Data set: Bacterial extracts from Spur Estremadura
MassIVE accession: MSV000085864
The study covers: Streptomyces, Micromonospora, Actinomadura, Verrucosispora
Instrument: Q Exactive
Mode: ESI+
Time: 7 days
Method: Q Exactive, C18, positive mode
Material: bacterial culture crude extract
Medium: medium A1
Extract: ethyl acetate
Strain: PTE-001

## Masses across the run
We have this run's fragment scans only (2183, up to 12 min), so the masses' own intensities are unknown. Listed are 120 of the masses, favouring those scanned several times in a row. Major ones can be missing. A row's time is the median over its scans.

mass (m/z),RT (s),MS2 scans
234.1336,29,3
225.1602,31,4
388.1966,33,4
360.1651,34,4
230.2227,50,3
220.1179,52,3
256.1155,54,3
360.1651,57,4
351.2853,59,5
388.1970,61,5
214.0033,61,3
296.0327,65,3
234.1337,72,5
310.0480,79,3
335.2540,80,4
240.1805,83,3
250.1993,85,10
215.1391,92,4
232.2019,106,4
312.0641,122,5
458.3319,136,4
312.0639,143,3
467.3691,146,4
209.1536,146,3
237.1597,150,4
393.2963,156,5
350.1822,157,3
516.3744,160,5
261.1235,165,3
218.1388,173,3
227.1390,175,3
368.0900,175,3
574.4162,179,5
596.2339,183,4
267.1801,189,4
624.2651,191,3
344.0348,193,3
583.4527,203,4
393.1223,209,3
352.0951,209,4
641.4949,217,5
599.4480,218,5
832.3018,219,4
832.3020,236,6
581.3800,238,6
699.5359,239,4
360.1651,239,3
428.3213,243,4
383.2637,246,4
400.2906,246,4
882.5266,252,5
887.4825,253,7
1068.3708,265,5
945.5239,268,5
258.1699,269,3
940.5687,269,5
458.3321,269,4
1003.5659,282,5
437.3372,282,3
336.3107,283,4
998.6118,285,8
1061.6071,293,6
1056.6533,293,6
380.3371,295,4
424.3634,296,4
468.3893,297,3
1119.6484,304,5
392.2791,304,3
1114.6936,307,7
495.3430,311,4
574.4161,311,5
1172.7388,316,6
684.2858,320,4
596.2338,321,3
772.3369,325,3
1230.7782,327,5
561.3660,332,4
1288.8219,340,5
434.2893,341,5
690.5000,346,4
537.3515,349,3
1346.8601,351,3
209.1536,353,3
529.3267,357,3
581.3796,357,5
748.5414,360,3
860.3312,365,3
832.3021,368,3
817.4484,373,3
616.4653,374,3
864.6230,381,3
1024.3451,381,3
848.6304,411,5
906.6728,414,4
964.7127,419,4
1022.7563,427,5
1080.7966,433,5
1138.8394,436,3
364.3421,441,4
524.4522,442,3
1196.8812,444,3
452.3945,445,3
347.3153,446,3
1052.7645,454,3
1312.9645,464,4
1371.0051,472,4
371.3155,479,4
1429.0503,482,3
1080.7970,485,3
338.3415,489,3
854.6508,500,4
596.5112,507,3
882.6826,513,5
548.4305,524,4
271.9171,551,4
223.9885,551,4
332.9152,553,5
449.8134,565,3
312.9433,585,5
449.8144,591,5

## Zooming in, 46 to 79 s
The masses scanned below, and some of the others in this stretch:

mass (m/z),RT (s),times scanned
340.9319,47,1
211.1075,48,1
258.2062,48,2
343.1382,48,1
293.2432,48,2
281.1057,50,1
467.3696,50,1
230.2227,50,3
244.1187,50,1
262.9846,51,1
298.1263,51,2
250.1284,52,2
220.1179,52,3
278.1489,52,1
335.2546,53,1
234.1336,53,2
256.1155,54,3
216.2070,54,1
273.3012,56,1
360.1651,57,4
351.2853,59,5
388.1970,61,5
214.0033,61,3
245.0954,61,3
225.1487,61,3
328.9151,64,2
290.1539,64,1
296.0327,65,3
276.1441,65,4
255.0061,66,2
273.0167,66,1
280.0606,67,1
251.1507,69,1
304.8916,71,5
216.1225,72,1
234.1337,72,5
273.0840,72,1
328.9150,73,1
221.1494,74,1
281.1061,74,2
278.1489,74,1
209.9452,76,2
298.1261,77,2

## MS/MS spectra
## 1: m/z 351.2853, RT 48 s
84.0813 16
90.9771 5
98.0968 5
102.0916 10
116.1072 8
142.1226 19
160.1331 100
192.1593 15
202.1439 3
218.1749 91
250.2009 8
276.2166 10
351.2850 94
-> Tentatively CC(O)COC(C)CN(CCN(CC(C)O)CC(C)O)CC(C)O (C17H38N2O5, [M+H]+). (p = 0.60).
Possible structures for C17H38N2O5 [M+H]+ (probability): CC(O)COC(C)CN(CCN(CC(C)O)CC(C)O)CC(C)O (60%); something else (40%)
Fragment ions: m/z 351.2850 C17H39N2O5+ precursor; m/z 276.2166 C14H30NO4+ (loss of C3H9NO); m/z 250.2009 C12H28NO4+; m/z 218.1749 C11H24NO3+; m/z 192.1593 C9H22NO3+; m/z 160.1331 C8H18NO2+; m/z 142.1226 C8H16NO+; m/z 116.1072 C6H14NO+; m/z 102.0916 C5H12NO+; m/z 98.0968 C6H12N+; m/z 84.0813 C5H10N+

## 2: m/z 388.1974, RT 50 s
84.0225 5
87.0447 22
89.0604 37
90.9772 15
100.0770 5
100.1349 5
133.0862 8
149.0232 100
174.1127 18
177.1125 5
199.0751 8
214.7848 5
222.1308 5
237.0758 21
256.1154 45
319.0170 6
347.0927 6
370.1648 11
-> Tentative composition C18H30NO8+. A better scan would help confirm this. (p = 0.66).
Fragment ions: m/z 199.0751 C13H11O2+; m/z 177.1125 C8H17O4+; m/z 174.1127 C8H16NO3+; m/z 149.0232 C8H5O3+; m/z 133.0862 C6H13O3+; m/z 89.0604 C4H9O2+; m/z 87.0447 C4H7O2+

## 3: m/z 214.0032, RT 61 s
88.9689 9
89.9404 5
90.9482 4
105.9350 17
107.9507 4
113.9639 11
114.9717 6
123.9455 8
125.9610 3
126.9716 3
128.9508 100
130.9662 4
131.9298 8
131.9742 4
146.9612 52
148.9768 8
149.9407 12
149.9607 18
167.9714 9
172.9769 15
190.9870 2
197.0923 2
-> Likely inorganic or metal-containing ion. (p = 0.80)

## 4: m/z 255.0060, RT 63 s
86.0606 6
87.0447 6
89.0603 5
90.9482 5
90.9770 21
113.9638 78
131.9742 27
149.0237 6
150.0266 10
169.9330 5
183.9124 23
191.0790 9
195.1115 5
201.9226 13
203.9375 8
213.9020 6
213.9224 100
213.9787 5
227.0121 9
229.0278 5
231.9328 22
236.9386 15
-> Likely inorganic or metal-containing ion. (p = 0.80)

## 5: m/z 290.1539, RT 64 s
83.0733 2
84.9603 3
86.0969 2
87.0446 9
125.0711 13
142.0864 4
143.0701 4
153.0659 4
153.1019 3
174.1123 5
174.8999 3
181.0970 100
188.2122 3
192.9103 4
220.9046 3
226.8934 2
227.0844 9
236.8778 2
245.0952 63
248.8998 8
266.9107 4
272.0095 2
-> Tentative composition C12H24N3O3S+. (p = 0.62).
Fragment ions: m/z 245.0952 C10H17N2O3S+ (loss of C2H7N); m/z 227.0844 C10H15N2O2S+; m/z 181.0970 C9H13N2O2+; m/z 174.1123 C8H16NO3+; m/z 153.0659 C7H9N2O2+; m/z 143.0701 C7H11O3+; m/z 125.0711 C6H9N2O+; m/z 87.0446 C4H7O2+

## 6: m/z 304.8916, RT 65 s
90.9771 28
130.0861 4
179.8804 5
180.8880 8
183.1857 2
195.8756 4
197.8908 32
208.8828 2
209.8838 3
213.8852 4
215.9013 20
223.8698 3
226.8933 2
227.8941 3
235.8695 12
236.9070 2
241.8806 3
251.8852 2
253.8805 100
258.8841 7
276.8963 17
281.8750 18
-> Likely inorganic or metal-containing ion. (p = 0.80)

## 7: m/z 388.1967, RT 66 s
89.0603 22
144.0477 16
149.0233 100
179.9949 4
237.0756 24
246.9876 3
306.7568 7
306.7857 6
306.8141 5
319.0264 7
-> Ion C18H30NO8+, likely [M+NH4]+ of C18H26O8; structure open. A better scan would help confirm this. (p = 0.72).
Fragment ions: m/z 149.0233 C8H5O3+; m/z 89.0603 C4H9O2+

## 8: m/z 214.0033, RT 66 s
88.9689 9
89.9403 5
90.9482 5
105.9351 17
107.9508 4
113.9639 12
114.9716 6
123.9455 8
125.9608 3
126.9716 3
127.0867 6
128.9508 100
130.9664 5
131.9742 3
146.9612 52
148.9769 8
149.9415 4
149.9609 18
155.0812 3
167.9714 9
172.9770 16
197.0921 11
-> Likely inorganic or metal-containing ion. (p = 0.80)

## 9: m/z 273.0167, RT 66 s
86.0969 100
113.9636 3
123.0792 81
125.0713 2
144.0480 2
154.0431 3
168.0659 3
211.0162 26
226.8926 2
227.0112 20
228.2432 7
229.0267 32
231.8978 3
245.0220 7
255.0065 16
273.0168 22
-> Neutral losses: H2O to 255.0065, CO2 to 229.0267, CH2O2 to 227.0112.

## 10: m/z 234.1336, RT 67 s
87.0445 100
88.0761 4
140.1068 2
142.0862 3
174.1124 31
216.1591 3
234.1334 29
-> Tentatively 2-[2-acetyloxyethyl(2-hydroxyethyl)amino]ethyl acetate, CC(=O)OCCN(CCO)CCOC(C)=O (C10H19NO5, [M+H]+). (p = 0.64). Class: Carboxylic acids and derivatives.
Possible structures for C10H19NO5 [M+H]+ (probability): 2-[2-acetyloxyethyl(2-hydroxyethyl)amino]ethyl acetate, CC(=O)OCCN(CCO)CCOC(C)=O (64%); something else (36%)
Fragment ions: m/z 234.1334 C10H20NO5+ precursor; m/z 174.1124 C8H16NO3+ (loss of C2H4O2); m/z 87.0445 C4H7O2+

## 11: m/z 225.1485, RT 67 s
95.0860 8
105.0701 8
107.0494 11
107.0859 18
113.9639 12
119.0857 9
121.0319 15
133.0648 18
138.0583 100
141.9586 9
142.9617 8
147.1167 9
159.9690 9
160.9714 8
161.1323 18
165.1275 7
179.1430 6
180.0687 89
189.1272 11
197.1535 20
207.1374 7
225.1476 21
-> Tentative composition C13H21O3+. Much of the strong signal is not assigned to this ion.

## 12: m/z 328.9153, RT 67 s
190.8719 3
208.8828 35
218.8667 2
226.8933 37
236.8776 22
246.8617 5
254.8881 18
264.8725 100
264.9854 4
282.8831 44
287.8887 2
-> Likely inorganic or metal-containing ion. (p = 0.80)

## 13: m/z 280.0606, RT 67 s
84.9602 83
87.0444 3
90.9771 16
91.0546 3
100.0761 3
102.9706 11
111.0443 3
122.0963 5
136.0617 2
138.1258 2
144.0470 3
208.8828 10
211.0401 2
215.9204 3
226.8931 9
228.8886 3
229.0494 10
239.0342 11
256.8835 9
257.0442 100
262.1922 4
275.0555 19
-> Probably not a sample metabolite as such: calcium adduct ion, CaC10H14N3O4+. (p = 0.51)

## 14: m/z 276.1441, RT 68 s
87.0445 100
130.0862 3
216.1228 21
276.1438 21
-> Likely 2-[bis(2-acetyloxyethyl)amino]ethyl acetate, CC(=O)OCCN(CCOC(C)=O)CCOC(C)=O (C12H21NO6, [M+H]+). (p = 0.76).
Possible structures for C12H21NO6 [M+H]+ (probability): 2-[bis(2-acetyloxyethyl)amino]ethyl acetate, CC(=O)OCCN(CCOC(C)=O)CCOC(C)=O (76%); something else (24%)
Fragment ions: m/z 276.1438 C12H22NO6+ precursor; m/z 216.1228 C10H18NO4+ (piece *CCN(CCOC(C)=O)CCOC(C)=O); m/z 87.0445 C4H7O2+ (piece *CCOC(C)=O)

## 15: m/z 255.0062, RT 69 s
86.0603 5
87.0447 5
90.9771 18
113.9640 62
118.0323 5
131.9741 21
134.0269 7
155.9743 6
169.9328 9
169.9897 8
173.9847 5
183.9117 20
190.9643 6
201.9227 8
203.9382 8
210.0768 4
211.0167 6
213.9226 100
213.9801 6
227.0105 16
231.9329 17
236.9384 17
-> Likely inorganic or metal-containing ion. (p = 0.80)

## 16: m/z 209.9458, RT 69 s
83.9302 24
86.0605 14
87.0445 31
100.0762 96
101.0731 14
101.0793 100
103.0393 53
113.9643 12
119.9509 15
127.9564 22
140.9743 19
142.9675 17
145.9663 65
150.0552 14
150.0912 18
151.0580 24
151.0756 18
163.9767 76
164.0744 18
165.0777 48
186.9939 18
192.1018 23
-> Not annotated.

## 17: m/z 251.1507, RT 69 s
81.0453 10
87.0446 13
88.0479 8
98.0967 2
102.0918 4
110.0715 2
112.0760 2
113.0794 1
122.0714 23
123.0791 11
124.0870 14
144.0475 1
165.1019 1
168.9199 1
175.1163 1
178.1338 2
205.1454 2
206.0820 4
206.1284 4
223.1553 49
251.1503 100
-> Tentative composition C12H19N4O2+. (p = 0.51).
Possible structures for C12H18N4O2 [M+H]+ (probability): CC(=CCCO)N(C=O)Cc1cnc(C)nc1N (20%); Cyclo(histidyl-leucyl), CC(C)CC1NC(=O)C(Cc2cnc[nH]2)NC1=O (12%); something else (68%)
Fragment ions: m/z 251.1503 C12H19N4O2+ precursor; m/z 223.1553 C11H19N4O+ (loss of CO); m/z 206.1284 C11H16N3O+ (loss of CH3NO); m/z 178.1338 C10H16N3+ (loss of C2H3NO2); m/z 124.0870 C6H10N3+; m/z 123.0791 C6H9N3+•; m/z 122.0714 C6H8N3+; m/z 110.0715 C5H8N3+; m/z 102.0918 C5H12NO+; m/z 87.0446 C4H7O2+; m/z 81.0453 C4H5N2+

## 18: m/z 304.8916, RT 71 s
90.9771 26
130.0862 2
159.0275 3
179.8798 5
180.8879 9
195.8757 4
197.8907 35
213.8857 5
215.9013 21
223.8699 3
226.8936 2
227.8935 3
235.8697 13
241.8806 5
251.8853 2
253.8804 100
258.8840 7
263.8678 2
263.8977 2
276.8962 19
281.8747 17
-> Likely inorganic or metal-containing ion. (p = 0.80)

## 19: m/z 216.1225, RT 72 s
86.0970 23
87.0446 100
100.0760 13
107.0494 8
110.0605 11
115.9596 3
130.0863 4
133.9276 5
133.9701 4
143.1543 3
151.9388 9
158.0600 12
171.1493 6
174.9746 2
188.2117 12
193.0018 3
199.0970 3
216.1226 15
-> Ion formula C10H18NO4+; adduct and structure open. (p = 0.97).
Fragment ions: m/z 216.1226 C10H18NO4+ precursor; m/z 110.0605 C6H8NO+; m/z 107.0494 C7H7O+; m/z 100.0760 C5H10NO+; m/z 87.0446 C4H7O2+; m/z 86.0970 C5H12N+

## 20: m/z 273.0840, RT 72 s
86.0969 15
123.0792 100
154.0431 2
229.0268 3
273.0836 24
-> By mass alone: 86.0969 C5H12N+. Candidate ion formulas, none certain: C10H17N4OS2+, score 0.10.

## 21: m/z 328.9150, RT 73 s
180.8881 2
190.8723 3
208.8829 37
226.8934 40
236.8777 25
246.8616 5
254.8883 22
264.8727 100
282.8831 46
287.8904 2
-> Likely inorganic or metal-containing ion. (p = 0.80)

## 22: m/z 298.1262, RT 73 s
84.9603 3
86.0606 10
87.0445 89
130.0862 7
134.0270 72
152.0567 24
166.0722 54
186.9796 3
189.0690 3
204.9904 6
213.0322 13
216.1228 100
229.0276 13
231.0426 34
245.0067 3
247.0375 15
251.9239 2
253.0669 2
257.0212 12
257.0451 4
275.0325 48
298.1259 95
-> Likely 2-[bis(2-acetyloxyethyl)amino]ethyl acetate, CC(=O)OCCN(CCOC(C)=O)CCOC(C)=O (C12H21NO6, [M+Na]+).

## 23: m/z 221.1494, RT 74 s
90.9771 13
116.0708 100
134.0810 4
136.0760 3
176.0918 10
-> Tentative composition C9H21N2O4+. (p = 0.68).
Fragment ions: m/z 176.0918 C7H14NO4+ (loss of C2H7N); m/z 134.0810 C5H12NO3+ (loss of C4H9NO); m/z 116.0708 C5H10NO2+

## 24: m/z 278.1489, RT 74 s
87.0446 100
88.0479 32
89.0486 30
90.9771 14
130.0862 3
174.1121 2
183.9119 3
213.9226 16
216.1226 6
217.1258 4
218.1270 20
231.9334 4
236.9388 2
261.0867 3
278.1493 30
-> Neutral losses: C2H4O2 to 218.1270. By mass alone: 87.0446 C4H7O2+.

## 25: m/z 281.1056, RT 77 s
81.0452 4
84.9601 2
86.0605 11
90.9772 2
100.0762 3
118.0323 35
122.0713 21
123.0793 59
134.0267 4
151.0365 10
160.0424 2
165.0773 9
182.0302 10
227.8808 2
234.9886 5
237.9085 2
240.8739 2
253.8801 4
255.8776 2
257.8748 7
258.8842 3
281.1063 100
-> Tentatively Cc1ncc(Cn2c(C)c(CCO)sc2=O)c(N)n1 (C12H16N4O2S, [M+H]+). A better scan would help confirm this. (p = 0.52).
Possible structures for C12H16N4O2S [M+H]+ (probability): Cc1ncc(Cn2c(C)c(CCO)sc2=O)c(N)n1 (52%); something else (48%)
Fragment ions: m/z 281.1063 C12H17N4O2S+ precursor; m/z 165.0773 C7H9N4O+; m/z 134.0267 C4H8NO2S+; m/z 123.0793 C6H9N3+•; m/z 122.0713 C6H8N3+; m/z 118.0323 C4H8NOS+; m/z 100.0762 C5H10NO+; m/z 86.0605 C4H8NO+; m/z 81.0452 C4H5N2+

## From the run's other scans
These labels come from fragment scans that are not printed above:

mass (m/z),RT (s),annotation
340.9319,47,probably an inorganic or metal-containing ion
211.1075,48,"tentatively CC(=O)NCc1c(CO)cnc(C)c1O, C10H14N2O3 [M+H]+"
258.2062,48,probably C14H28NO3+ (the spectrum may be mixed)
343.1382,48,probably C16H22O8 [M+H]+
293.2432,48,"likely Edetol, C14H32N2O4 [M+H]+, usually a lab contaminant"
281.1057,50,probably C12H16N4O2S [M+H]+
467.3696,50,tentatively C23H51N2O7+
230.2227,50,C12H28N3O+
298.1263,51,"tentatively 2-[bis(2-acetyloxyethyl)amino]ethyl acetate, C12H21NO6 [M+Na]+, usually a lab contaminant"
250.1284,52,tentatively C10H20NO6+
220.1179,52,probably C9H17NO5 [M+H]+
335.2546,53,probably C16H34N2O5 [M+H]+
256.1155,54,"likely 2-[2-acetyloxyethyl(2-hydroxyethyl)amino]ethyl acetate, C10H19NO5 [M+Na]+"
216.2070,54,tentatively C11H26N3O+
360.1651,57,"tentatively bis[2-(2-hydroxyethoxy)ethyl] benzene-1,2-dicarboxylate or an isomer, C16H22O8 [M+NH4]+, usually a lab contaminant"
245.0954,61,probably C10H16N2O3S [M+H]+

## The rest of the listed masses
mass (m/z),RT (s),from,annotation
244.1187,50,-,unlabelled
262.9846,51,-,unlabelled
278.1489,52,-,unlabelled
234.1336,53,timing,probably [M+H]+ of the molecule that gives 256.1155 (C10H19NO5)
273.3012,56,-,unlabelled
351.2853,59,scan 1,"tentatively CC(O)COC(C)CN(CCN(CC(C)O)CC(C)O)CC(C)O, C17H38N2O5 [M+H]+, usually a lab contaminant"
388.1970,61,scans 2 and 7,probably C18H26O8 [M+NH4]+
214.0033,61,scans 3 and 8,probably an inorganic or metal-containing ion
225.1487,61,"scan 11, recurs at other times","tentatively C13H21O3+ (the spectrum may be mixed) (perhaps background, or a peak's tail)"
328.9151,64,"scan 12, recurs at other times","probably an inorganic or metal-containing ion (perhaps background, or a peak's tail)"
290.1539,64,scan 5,tentatively C12H24N3O3S+
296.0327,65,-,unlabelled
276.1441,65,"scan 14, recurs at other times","likely 2-[bis(2-acetyloxyethyl)amino]ethyl acetate, C12H21NO6 [M+H]+, usually a lab contaminant (perhaps background, or a peak's tail)"
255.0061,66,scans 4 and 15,probably an inorganic or metal-containing ion
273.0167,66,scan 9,unlabelled
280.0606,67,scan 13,probably a calcium adduct ion
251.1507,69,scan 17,tentatively C12H19N4O2+
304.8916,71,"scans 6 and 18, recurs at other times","probably an inorganic or metal-containing ion (perhaps background, or a peak's tail)"
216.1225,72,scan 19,C10H18NO4+
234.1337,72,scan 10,"tentatively 2-[2-acetyloxyethyl(2-hydroxyethyl)amino]ethyl acetate, C10H19NO5 [M+H]+"
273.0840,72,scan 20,unlabelled
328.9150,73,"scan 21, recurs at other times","probably an inorganic or metal-containing ion (perhaps background, or a peak's tail)"
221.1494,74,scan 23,tentatively C9H21N2O4+
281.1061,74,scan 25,"tentatively Cc1ncc(Cn2c(C)c(CCO)sc2=O)c(N)n1, C12H16N4O2S [M+H]+"
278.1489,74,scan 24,unlabelled
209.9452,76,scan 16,unlabelled
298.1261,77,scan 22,"likely 2-[bis(2-acetyloxyethyl)amino]ethyl acetate, C12H21NO6 [M+Na]+, usually a lab contaminant"

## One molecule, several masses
- At 54 s, 2 masses probably come from one molecule, likely 2-[2-acetyloxyethyl(2-hydroxyethyl)amino]ethyl acetate (C10H19NO5): 256.1155 [M+Na]+ and 234.1336 [M+H]+.